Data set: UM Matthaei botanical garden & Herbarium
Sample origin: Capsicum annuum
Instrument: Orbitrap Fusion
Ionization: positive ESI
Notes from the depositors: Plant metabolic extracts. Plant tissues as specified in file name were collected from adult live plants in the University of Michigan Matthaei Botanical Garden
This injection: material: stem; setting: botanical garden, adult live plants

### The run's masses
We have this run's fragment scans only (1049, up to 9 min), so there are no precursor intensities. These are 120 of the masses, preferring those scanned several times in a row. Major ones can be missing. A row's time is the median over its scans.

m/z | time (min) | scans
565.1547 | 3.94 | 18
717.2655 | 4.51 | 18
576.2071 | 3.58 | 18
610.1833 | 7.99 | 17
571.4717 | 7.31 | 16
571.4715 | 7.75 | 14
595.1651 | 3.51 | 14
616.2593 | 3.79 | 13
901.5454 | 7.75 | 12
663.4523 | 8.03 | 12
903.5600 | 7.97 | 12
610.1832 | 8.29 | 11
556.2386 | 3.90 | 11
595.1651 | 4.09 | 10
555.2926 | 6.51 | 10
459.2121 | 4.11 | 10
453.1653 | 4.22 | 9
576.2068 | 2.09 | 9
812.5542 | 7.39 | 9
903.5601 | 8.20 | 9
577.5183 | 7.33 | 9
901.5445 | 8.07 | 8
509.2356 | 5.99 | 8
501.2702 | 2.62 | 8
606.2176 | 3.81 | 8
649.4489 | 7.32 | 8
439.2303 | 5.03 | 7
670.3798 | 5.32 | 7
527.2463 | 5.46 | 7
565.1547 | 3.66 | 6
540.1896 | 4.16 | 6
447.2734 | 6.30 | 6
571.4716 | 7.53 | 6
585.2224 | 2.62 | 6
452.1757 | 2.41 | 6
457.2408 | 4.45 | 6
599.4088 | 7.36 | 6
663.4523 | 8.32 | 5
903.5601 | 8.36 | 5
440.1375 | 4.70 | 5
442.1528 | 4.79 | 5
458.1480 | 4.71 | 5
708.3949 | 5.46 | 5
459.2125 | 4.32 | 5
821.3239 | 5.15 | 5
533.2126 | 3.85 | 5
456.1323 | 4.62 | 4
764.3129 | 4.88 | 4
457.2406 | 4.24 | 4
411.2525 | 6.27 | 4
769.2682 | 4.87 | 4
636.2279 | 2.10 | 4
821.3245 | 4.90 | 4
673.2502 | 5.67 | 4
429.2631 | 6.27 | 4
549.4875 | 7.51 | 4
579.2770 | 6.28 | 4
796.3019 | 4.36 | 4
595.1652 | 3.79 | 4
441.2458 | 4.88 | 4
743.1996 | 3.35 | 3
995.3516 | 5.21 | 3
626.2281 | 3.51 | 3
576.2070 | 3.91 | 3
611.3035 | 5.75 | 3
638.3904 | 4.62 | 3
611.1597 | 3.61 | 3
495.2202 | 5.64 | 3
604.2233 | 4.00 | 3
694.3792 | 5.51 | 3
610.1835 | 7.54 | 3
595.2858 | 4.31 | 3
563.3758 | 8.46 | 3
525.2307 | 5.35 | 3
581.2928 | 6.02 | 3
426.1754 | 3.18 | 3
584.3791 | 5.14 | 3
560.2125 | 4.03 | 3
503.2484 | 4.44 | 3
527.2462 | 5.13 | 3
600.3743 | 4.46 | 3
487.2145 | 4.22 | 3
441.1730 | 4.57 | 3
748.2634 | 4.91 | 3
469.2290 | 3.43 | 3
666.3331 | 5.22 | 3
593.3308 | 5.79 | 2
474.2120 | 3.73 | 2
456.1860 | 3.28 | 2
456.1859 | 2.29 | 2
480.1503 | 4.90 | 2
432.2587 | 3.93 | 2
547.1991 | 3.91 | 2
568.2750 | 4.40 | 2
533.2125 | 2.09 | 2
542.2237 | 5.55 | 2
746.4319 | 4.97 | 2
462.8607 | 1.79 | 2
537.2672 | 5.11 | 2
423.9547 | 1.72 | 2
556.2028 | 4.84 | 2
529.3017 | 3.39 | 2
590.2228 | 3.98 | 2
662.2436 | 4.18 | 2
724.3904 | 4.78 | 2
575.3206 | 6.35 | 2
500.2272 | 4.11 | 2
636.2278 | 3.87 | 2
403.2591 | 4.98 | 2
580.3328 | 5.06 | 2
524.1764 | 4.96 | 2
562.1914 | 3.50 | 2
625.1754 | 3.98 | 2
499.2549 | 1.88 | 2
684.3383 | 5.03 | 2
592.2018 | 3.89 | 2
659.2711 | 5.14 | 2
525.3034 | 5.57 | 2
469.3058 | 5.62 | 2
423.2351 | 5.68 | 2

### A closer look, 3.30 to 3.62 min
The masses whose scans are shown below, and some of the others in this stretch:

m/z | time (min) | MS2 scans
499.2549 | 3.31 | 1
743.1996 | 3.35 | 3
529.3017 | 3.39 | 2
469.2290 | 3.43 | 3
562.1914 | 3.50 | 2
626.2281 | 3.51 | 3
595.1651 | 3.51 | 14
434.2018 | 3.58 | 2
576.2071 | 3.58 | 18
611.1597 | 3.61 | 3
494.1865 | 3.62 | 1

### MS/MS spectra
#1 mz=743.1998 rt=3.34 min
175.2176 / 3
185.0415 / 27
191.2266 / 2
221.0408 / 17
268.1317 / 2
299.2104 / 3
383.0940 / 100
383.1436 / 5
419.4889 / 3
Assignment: Tentative composition C30H40NaO20+.
Assigned peaks:
m/z 383.1436 C29H19O+
m/z 383.0940 C15H20NaO10+
m/z 185.0415 C6H10NaO5+

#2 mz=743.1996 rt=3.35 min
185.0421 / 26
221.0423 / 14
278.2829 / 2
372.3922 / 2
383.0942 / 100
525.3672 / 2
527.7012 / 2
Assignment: Tentative composition C30H40NaO20+.
Assigned peaks:
m/z 383.0942 C15H20NaO10+
m/z 221.0423 C9H10NaO5+
m/z 185.0421 C6H10NaO5+

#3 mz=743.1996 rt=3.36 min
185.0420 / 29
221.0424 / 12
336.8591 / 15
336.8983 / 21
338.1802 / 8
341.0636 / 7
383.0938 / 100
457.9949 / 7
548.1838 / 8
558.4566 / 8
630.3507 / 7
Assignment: Tentative composition C30H40NaO20+.
Assigned peaks:
m/z 383.0938 C15H20NaO10+
m/z 341.0636 C16H14NaO7+
m/z 221.0424 C9H10NaO5+
m/z 185.0420 C6H10NaO5+

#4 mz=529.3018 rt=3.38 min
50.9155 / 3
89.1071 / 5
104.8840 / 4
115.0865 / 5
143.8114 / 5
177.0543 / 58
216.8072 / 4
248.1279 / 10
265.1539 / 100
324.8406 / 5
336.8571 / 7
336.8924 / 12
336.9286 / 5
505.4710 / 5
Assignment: The ion is C28H41N4O6+. Class: Cinnamic acids and derivatives.
Assigned peaks:
m/z 265.1539 C14H21N2O3+
m/z 248.1279 C14H18NO3+
m/z 177.0543 C10H9O3+
m/z 115.0865 C5H11N2O+
m/z 89.1071 C4H13N2+

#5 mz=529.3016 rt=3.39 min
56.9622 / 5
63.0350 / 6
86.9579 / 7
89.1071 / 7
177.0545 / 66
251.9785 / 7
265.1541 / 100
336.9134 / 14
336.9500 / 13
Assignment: Tentative composition C28H41N4O6+.
Assigned peaks:
m/z 265.1541 C14H21N2O3+
m/z 177.0545 C10H9O3+
m/z 89.1071 C4H13N2+

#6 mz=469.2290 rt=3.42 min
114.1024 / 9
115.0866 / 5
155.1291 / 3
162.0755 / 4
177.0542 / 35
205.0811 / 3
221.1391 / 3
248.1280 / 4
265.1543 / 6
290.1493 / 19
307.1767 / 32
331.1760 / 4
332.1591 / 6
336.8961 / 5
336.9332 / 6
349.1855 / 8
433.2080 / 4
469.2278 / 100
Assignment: C21H33N4O8+; most likely C21H32N4O8 as [M+H]+. No structure assigned.
Assigned peaks:
m/z 469.2278 C21H33N4O8+ (precursor)
m/z 433.2080 C21H29N4O6+
m/z 332.1591 C17H22N3O4+
m/z 331.1760 C17H23N4O3+
m/z 307.1767 C15H23N4O3+
m/z 290.1493 C15H20N3O3+
m/z 265.1543 C14H21N2O3+
m/z 248.1280 C14H18NO3+
m/z 205.0811 C7H13N2O5+
m/z 177.0542 C10H9O3+
m/z 162.0755 C6H12NO4+
m/z 155.1291 C7H15N4+
m/z 115.0866 C5H11N2O+
m/z 114.1024 C5H12N3+

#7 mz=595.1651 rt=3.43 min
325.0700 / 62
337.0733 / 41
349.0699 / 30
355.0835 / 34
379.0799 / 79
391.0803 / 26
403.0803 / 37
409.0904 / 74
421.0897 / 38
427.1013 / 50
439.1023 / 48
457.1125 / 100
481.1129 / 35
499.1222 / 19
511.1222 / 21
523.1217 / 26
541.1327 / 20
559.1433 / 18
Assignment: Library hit: Vicenin 2; C27H30O15; [M+H]+; O=c1cc(-c2ccc(O)cc2)oc2c(C3OC(CO)C(O)C(O)C3O)c(O)c(C3OC(CO)C(O)C(O)C3O)c(O)c12. Could also be 5,7-dihydroxy-3-(4-hydroxyphenyl)-6,8-bis[3,4,5-trihydroxy-6-(hydroxymethyl)oxan-2-yl]chromen-4-one (O=c1c(-c2ccc(O)cc2)coc2c(C3OC(CO)C(O)C(O)C3O)c(O)c(C3OC(CO)C(O)C(O)C3O)c(O)c12). Belongs to Phenylpropanoids and polyketides / Flavonoids.
Assigned peaks:
m/z 559.1433 C27H27O13+
m/z 541.1327 C27H25O12+
m/z 523.1217 C27H23O11+
m/z 511.1222 C26H23O11+
m/z 499.1222 C25H23O11+
m/z 481.1129 C25H21O10+
m/z 457.1125 C23H21O10+
m/z 427.1013 C22H19O9+
m/z 325.0700 C18H13O6+

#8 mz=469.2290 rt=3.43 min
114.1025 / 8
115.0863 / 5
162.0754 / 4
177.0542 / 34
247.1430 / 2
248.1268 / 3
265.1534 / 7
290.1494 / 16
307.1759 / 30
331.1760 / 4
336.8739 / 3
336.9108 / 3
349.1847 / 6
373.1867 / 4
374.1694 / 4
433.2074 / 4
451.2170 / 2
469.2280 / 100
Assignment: C21H33N4O8+; most likely C21H32N4O8 as [M+H]+. No structure assigned.
Assigned peaks:
m/z 469.2280 C21H33N4O8+ (precursor)
m/z 451.2170 C21H31N4O7+
m/z 433.2074 C21H29N4O6+
m/z 374.1694 C19H24N3O5+
m/z 373.1867 C19H25N4O4+
m/z 349.1847 C16H29O8+
m/z 307.1759 C15H23N4O3+
m/z 290.1494 C15H20N3O3+
m/z 265.1534 C14H21N2O3+
m/z 247.1430 C14H19N2O2+
m/z 177.0542 C10H9O3+
m/z 162.0754 C6H12NO4+
m/z 115.0863 C5H11N2O+
m/z 114.1025 C5H12N3+

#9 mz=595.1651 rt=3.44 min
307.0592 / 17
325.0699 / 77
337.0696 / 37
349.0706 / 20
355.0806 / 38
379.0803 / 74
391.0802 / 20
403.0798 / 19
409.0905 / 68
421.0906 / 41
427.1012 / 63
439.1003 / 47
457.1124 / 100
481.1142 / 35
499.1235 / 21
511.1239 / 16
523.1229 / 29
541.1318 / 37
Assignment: Neutral formula C27H30O15 ([M+H]+); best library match Vicenin 2, SMILES O=c1cc(-c2ccc(O)cc2)oc2c(C3OC(CO)C(O)C(O)C3O)c(O)c(C3OC(CO)C(O)C(O)C3O)c(O)c12. Could also be 5,7-dihydroxy-3-(4-hydroxyphenyl)-6,8-bis[3,4,5-trihydroxy-6-(hydroxymethyl)oxan-2-yl]chromen-4-one (O=c1c(-c2ccc(O)cc2)coc2c(C3OC(CO)C(O)C(O)C3O)c(O)c(C3OC(CO)C(O)C(O)C3O)c(O)c12). Class: Phenylpropanoids and polyketides > Flavonoids.
Assigned peaks:
m/z 541.1318 C27H25O12+
m/z 523.1229 C27H23O11+
m/z 511.1239 C26H23O11+
m/z 499.1235 C25H23O11+
m/z 481.1142 C25H21O10+
m/z 457.1124 C23H21O10+
m/z 427.1012 C22H19O9+
m/z 355.0806 C19H15O7+
m/z 337.0696 C19H13O6+
m/z 325.0699 C18H13O6+
m/z 307.0592 C18H11O5+

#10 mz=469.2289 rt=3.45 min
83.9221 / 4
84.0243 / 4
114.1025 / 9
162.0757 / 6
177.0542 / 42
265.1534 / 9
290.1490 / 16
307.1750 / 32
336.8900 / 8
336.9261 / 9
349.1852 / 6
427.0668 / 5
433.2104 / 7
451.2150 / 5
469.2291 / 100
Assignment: C21H33N4O8+; most likely C21H32N4O8 as [M+H]+. No structure assigned.
Assigned peaks:
m/z 469.2291 C21H33N4O8+ (precursor)
m/z 349.1852 C16H29O8+
m/z 307.1750 C14H27O7+
m/z 290.1490 C15H20N3O3+
m/z 265.1534 C14H21N2O3+
m/z 177.0542 C10H9O3+
m/z 162.0757 C6H12NO4+
m/z 114.1025 C5H12N3+

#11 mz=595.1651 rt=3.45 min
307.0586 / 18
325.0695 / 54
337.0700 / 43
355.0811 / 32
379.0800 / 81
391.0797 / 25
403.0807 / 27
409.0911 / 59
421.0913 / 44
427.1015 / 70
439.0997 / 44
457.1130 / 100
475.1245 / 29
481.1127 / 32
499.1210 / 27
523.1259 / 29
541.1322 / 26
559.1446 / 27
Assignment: Vicenin 2, C27H30O15, [M+H]+, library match (level 2). SMILES O=c1cc(-c2ccc(O)cc2)oc2c(C3OC(CO)C(O)C(O)C3O)c(O)c(C3OC(CO)C(O)C(O)C3O)c(O)c12 The isomer 5,7-dihydroxy-3-(4-hydroxyphenyl)-6,8-bis[3,4,5-trihydroxy-6-(hydroxymethyl)oxan-2-yl]chromen-4-one (O=c1c(-c2ccc(O)cc2)coc2c(C3OC(CO)C(O)C(O)C3O)c(O)c(C3OC(CO)C(O)C(O)C3O)c(O)c12) fits about as well. (Flavonoids).
Assigned peaks:
m/z 559.1446 C27H27O13+
m/z 541.1322 C27H25O12+
m/z 481.1127 C25H21O10+
m/z 457.1130 C23H21O10+
m/z 427.1015 C22H19O9+
m/z 355.0811 C19H15O7+
m/z 337.0700 C19H13O6+
m/z 325.0695 C18H13O6+

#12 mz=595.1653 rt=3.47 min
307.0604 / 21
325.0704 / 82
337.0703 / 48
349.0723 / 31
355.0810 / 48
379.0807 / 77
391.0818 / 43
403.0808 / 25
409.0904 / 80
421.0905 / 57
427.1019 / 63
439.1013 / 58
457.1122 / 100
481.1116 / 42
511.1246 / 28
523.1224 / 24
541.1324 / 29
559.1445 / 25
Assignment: Level 2: Vicenin 2 | C27H30O15 | [M+H]+ | c1cc(-c2cc(=O)c3c(O)c(C4OC(CO)C(O)C(O)C4O)c(O)c(C4OC(CO)C(O)C(O)C4O)c3o2)ccc1O. Class: Phenylpropanoids and polyketides / Flavonoids.
Assigned peaks:
m/z 559.1445 C27H27O13+
m/z 541.1324 C27H25O12+
m/z 523.1224 C27H23O11+
m/z 511.1246 C26H23O11+
m/z 481.1116 C25H21O10+
m/z 457.1122 C23H21O10+
m/z 427.1019 C22H19O9+
m/z 355.0810 C19H15O7+
m/z 337.0703 C19H13O6+
m/z 325.0704 C18H13O6+
m/z 307.0604 C18H11O5+

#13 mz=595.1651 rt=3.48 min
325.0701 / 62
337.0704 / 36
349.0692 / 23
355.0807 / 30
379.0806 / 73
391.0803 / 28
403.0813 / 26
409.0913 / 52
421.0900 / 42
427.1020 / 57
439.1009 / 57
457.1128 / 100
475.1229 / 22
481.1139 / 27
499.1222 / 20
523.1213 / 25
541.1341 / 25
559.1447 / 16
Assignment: Putatively Vicenin 2 (C27H30O15, [M+H]+): O=c1cc(-c2ccc(O)cc2)oc2c(C3OC(CO)C(O)C(O)C3O)c(O)c(C3OC(CO)C(O)C(O)C3O)c(O)c12 Alternative with the same formula: 5,7-dihydroxy-3-(4-hydroxyphenyl)-6,8-bis[3,4,5-trihydroxy-6-(hydroxymethyl)oxan-2-yl]chromen-4-one (O=c1c(-c2ccc(O)cc2)coc2c(C3OC(CO)C(O)C(O)C3O)c(O)c(C3OC(CO)C(O)C(O)C3O)c(O)c12). Belongs to Flavonoids.
Assigned peaks:
m/z 559.1447 C27H27O13+
m/z 541.1341 C27H25O12+
m/z 523.1213 C27H23O11+
m/z 499.1222 C25H23O11+
m/z 481.1139 C25H21O10+
m/z 457.1128 C23H21O10+
m/z 427.1020 C22H19O9+
m/z 355.0807 C19H15O7+
m/z 337.0704 C19H13O6+
m/z 325.0701 C18H13O6+

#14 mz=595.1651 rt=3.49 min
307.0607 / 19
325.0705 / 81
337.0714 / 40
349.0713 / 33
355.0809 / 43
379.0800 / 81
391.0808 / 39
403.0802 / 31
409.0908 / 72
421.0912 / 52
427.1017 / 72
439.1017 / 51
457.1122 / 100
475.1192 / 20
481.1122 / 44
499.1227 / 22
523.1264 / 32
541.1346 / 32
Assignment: Level 2: Vicenin 2 | C27H30O15 | [M+H]+ | OC1C(CO)OC(c2c(O)c(C3OC(CO)C(O)C(O)C3O)c3oc(-c4ccc(O)cc4)cc(=O)c3c2O)C(O)C1O. Compound class: Phenylpropanoids and polyketides > Flavonoids.
Assigned peaks:
m/z 541.1346 C27H25O12+
m/z 499.1227 C25H23O11+
m/z 481.1122 C25H21O10+
m/z 457.1122 C23H21O10+
m/z 427.1017 C22H19O9+
m/z 355.0809 C19H15O7+
m/z 337.0714 C19H13O6+
m/z 325.0705 C18H13O6+
m/z 307.0607 C18H11O5+

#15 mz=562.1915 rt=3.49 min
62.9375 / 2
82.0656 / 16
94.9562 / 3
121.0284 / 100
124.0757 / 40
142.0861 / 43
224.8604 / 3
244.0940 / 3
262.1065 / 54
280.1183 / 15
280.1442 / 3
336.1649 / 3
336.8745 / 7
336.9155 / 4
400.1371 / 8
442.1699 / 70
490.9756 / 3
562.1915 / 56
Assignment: The ion is C27H32NO12+. Class: Benzene and substituted derivatives.
Assigned peaks:
m/z 562.1915 C27H32NO12+ (precursor)
m/z 442.1699 C20H28NO10+
m/z 280.1183 C14H18NO5+
m/z 262.1065 C14H16NO4+
m/z 142.0861 C7H12NO2+
m/z 124.0757 C7H10NO+
m/z 121.0284 C7H5O2+
m/z 82.0656 C5H8N+

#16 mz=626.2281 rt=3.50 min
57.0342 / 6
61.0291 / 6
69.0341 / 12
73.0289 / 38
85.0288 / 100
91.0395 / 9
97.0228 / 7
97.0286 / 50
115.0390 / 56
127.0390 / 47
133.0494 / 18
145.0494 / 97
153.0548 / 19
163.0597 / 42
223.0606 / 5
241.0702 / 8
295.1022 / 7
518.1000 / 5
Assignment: C25H40NO17+; most likely C25H36O17 as [M+NH4]+. No structure assigned.
Assigned peaks:
m/z 295.1022 C11H19O9+
m/z 241.0702 C11H13O6+
m/z 223.0606 C11H11O5+
m/z 163.0597 C6H11O5+
m/z 153.0548 C8H9O3+
m/z 145.0494 C6H9O4+
m/z 133.0494 C5H9O4+
m/z 127.0390 C6H7O3+
m/z 115.0390 C5H7O3+
m/z 97.0286 C5H5O2+
m/z 91.0395 C3H7O3+
m/z 85.0288 C4H5O2+
m/z 73.0289 C3H5O2+
m/z 69.0341 C4H5O+
m/z 61.0291 C2H5O2+
m/z 57.0342 C3H5O+

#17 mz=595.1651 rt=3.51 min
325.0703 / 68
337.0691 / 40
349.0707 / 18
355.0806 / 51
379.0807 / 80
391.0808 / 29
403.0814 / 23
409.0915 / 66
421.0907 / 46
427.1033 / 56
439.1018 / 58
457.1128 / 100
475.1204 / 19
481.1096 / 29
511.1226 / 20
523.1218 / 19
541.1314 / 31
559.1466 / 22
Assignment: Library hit: Vicenin 2; C27H30O15; [M+H]+; C(O)C1OC(c2c(O)c(C3OC(CO)C(O)C(O)C3O)c(O)c3c(=O)cc(-c4ccc(O)cc4)oc23)C(O)C(O)C1O. Could also be 5,7-dihydroxy-3-(4-hydroxyphenyl)-6,8-bis[3,4,5-trihydroxy-6-(hydroxymethyl)oxan-2-yl]chromen-4-one (O=c1c(-c2ccc(O)cc2)coc2c(C3OC(CO)C(O)C(O)C3O)c(O)c(C3OC(CO)C(O)C(O)C3O)c(O)c12). (Phenylpropanoids and polyketides / Flavonoids).
Assigned peaks:
m/z 523.1218 C27H23O11+
m/z 511.1226 C26H23O11+
m/z 457.1128 C23H21O10+
m/z 427.1033 C22H19O9+
m/z 355.0806 C19H15O7+
m/z 325.0703 C18H13O6+

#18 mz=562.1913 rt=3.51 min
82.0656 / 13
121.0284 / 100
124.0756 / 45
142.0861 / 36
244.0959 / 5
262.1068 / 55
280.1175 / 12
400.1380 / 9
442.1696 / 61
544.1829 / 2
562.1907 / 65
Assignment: The ion is C27H32NO12+. Class: Benzene and substituted derivatives.
Assigned peaks:
m/z 562.1907 C27H32NO12+ (precursor)
m/z 442.1696 C20H28NO10+
m/z 400.1380 C21H22NO7+
m/z 280.1175 C14H18NO5+
m/z 262.1068 C14H16NO4+
m/z 244.0959 C14H14NO3+
m/z 142.0861 C7H12NO2+
m/z 124.0756 C7H10NO+
m/z 121.0284 C7H5O2+
m/z 82.0656 C5H8N+

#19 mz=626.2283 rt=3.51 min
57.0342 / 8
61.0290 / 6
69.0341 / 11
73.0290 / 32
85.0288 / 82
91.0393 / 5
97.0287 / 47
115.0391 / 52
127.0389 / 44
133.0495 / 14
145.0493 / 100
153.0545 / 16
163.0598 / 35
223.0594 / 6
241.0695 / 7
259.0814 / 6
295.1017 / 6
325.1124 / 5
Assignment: The ion is C25H40NO17+.
Assigned peaks:
m/z 325.1124 C12H21O10+
m/z 295.1017 C11H19O9+
m/z 259.0814 C11H15O7+
m/z 241.0695 C11H13O6+
m/z 223.0594 C11H11O5+
m/z 163.0598 C6H11O5+
m/z 153.0545 C8H9O3+
m/z 145.0493 C6H9O4+
m/z 133.0495 C5H9O4+
m/z 127.0389 C6H7O3+
m/z 115.0391 C5H7O3+
m/z 97.0287 C5H5O2+
m/z 91.0393 C3H7O3+
m/z 85.0288 C4H5O2+
m/z 73.0290 C3H5O2+
m/z 69.0341 C4H5O+
m/z 61.0290 C2H5O2+
m/z 57.0342 C3H5O+

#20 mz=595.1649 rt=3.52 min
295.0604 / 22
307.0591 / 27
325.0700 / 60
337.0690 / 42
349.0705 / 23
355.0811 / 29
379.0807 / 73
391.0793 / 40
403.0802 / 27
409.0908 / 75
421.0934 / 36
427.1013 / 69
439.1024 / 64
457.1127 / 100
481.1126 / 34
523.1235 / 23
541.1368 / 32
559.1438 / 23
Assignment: [M+H]+ of Vicenin 2 (C27H30O15); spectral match. O=c1cc(-c2ccc(O)cc2)oc2c(C3OC(CO)C(O)C(O)C3O)c(O)c(C3OC(CO)C(O)C(O)C3O)c(O)c12. Belongs to Phenylpropanoids and polyketides / Flavonoids.
Assigned peaks:
m/z 559.1438 C27H27O13+
m/z 523.1235 C27H23O11+
m/z 481.1126 C25H21O10+
m/z 457.1127 C23H21O10+
m/z 427.1013 C22H19O9+
m/z 355.0811 C19H15O7+
m/z 325.0700 C18H13O6+
m/z 307.0591 C18H11O5+
m/z 295.0604 C17H11O5+

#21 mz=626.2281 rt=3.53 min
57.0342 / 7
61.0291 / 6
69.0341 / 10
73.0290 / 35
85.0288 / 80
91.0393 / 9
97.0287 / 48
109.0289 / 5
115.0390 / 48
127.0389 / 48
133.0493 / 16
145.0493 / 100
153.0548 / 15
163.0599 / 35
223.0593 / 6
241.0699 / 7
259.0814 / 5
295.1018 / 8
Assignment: The ion is C25H40NO17+.
Assigned peaks:
m/z 295.1018 C11H19O9+
m/z 259.0814 C11H15O7+
m/z 241.0699 C11H13O6+
m/z 223.0593 C11H11O5+
m/z 163.0599 C6H11O5+
m/z 153.0548 C8H9O3+
m/z 145.0493 C6H9O4+
m/z 133.0493 C5H9O4+
m/z 127.0389 C6H7O3+
m/z 115.0390 C5H7O3+
m/z 109.0289 C6H5O2+
m/z 97.0287 C5H5O2+
m/z 91.0393 C3H7O3+
m/z 85.0288 C4H5O2+
m/z 73.0290 C3H5O2+
m/z 69.0341 C4H5O+
m/z 61.0291 C2H5O2+
m/z 57.0342 C3H5O+

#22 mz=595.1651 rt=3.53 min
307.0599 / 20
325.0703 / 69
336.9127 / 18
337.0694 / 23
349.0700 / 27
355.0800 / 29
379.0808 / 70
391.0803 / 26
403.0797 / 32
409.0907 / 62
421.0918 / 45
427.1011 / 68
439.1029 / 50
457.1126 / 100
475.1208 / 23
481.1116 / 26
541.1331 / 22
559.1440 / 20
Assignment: Putatively Vicenin 2 (C27H30O15, [M+H]+): O=c1cc(-c2ccc(O)cc2)oc2c(C3OC(CO)C(O)C(O)C3O)c(O)c(C3OC(CO)C(O)C(O)C3O)c(O)c12 Alternative with the same formula: 5,7-dihydroxy-3-(4-hydroxyphenyl)-6,8-bis[3,4,5-trihydroxy-6-(hydroxymethyl)oxan-2-yl]chromen-4-one (O=c1c(-c2ccc(O)cc2)coc2c(C3OC(CO)C(O)C(O)C3O)c(O)c(C3OC(CO)C(O)C(O)C3O)c(O)c12). Class: Phenylpropanoids and polyketides > Flavonoids.
Assigned peaks:
m/z 559.1440 C27H27O13+
m/z 541.1331 C27H25O12+
m/z 481.1116 C25H21O10+
m/z 457.1126 C23H21O10+
m/z 427.1011 C22H19O9+
m/z 355.0800 C19H15O7+
m/z 337.0694 C19H13O6+
m/z 325.0703 C18H13O6+
m/z 307.0599 C18H11O5+

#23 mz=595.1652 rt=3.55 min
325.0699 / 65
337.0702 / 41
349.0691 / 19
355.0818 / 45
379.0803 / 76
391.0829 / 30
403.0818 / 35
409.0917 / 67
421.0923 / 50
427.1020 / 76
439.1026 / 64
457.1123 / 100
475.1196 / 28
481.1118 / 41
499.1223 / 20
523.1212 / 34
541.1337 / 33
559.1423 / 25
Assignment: [M+H]+, C27H30O15, O=c1cc(-c2ccc(O)cc2)oc2c(C3OC(CO)C(O)C(O)C3O)c(O)c(C3OC(CO)C(O)C(O)C3O)c(O)c12, Vicenin 2 [level 2] Could also be 5,7-dihydroxy-3-(4-hydroxyphenyl)-6,8-bis[3,4,5-trihydroxy-6-(hydroxymethyl)oxan-2-yl]chromen-4-one (O=c1c(-c2ccc(O)cc2)coc2c(C3OC(CO)C(O)C(O)C3O)c(O)c(C3OC(CO)C(O)C(O)C3O)c(O)c12). Belongs to Phenylpropanoids and polyketides / Flavonoids.
Assigned peaks:
m/z 559.1423 C27H27O13+
m/z 541.1337 C27H25O12+
m/z 523.1212 C27H23O11+
m/z 499.1223 C25H23O11+
m/z 481.1118 C25H21O10+
m/z 457.1123 C23H21O10+
m/z 427.1020 C22H19O9+
m/z 355.0818 C19H15O7+
m/z 337.0702 C19H13O6+
m/z 325.0699 C18H13O6+

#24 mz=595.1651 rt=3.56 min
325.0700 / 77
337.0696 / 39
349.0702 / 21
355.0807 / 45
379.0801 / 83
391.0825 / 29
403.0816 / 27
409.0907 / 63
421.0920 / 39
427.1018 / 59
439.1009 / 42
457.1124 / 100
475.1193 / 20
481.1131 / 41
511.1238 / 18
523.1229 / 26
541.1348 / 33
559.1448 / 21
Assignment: Level 2: Vicenin 2 | C27H30O15 | [M+H]+ | O=c1cc(-c2ccc(O)cc2)oc2c(C3OC(CO)C(O)C(O)C3O)c(O)c(C3OC(CO)C(O)C(O)C3O)c(O)c12. Class: Phenylpropanoids and polyketides / Flavonoids.
Assigned peaks:
m/z 559.1448 C27H27O13+
m/z 541.1348 C27H25O12+
m/z 523.1229 C27H23O11+
m/z 511.1238 C26H23O11+
m/z 481.1131 C25H21O10+
m/z 457.1124 C23H21O10+
m/z 427.1018 C22H19O9+
m/z 355.0807 C19H15O7+
m/z 337.0696 C19H13O6+
m/z 325.0700 C18H13O6+

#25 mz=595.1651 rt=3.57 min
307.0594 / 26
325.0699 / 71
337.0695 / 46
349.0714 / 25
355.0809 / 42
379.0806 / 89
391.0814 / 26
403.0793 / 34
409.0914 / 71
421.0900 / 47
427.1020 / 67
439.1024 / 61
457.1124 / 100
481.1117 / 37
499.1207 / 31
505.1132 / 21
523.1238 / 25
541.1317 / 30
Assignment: [M+H]+ of Vicenin 2 (C27H30O15); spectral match. O=c1cc(-c2ccc(O)cc2)oc2c(C3OC(CO)C(O)C(O)C3O)c(O)c(C3OC(CO)C(O)C(O)C3O)c(O)c12. Class: Phenylpropanoids and polyketides > Flavonoids.
Assigned peaks:
m/z 541.1317 C27H25O12+
m/z 523.1238 C27H23O11+
m/z 505.1132 C27H21O10+
m/z 481.1117 C25H21O10+
m/z 457.1124 C23H21O10+
m/z 427.1020 C22H19O9+
m/z 355.0809 C19H15O7+
m/z 337.0695 C19H13O6+
m/z 325.0699 C18H13O6+
m/z 307.0594 C18H11O5+

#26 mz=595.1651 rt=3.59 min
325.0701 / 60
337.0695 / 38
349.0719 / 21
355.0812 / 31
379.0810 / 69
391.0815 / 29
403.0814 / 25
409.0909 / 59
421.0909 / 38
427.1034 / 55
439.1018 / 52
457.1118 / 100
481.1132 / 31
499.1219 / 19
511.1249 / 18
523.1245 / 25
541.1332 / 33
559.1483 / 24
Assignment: Vicenin 2, C27H30O15, [M+H]+, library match (level 2). SMILES O=c1cc(-c2ccc(O)cc2)oc2c(C3OC(CO)C(O)C(O)C3O)c(O)c(C3OC(CO)C(O)C(O)C3O)c(O)c12 The isomer 5,7-dihydroxy-3-(4-hydroxyphenyl)-6,8-bis[3,4,5-trihydroxy-6-(hydroxymethyl)oxan-2-yl]chromen-4-one (O=c1c(-c2ccc(O)cc2)coc2c(C3OC(CO)C(O)C(O)C3O)c(O)c(C3OC(CO)C(O)C(O)C3O)c(O)c12) fits about as well. Compound class: Phenylpropanoids and polyketides / Flavonoids.
Assigned peaks:
m/z 541.1332 C27H25O12+
m/z 523.1245 C27H23O11+
m/z 499.1219 C25H23O11+
m/z 481.1132 C25H21O10+
m/z 457.1118 C23H21O10+
m/z 427.1034 C22H19O9+
m/z 355.0812 C19H15O7+
m/z 337.0695 C19H13O6+
m/z 325.0701 C18H13O6+

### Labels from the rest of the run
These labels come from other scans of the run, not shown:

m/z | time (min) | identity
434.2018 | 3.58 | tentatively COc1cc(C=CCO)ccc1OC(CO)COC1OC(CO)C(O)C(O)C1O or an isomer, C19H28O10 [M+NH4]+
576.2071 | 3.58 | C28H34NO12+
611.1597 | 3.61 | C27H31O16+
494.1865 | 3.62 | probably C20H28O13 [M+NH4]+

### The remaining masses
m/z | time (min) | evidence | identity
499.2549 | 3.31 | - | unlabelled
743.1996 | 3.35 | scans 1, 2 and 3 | tentatively C30H40NaO20+
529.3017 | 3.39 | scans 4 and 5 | C28H41N4O6+
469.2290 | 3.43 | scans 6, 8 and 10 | probably C21H32N4O8 [M+H]+
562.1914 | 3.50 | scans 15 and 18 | C27H32NO12+
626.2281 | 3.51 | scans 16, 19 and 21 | probably C25H36O17 [M+NH4]+
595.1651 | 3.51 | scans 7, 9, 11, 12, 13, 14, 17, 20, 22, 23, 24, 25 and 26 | putatively Vicenin 2 or an isomer, C27H30O15 [M+H]+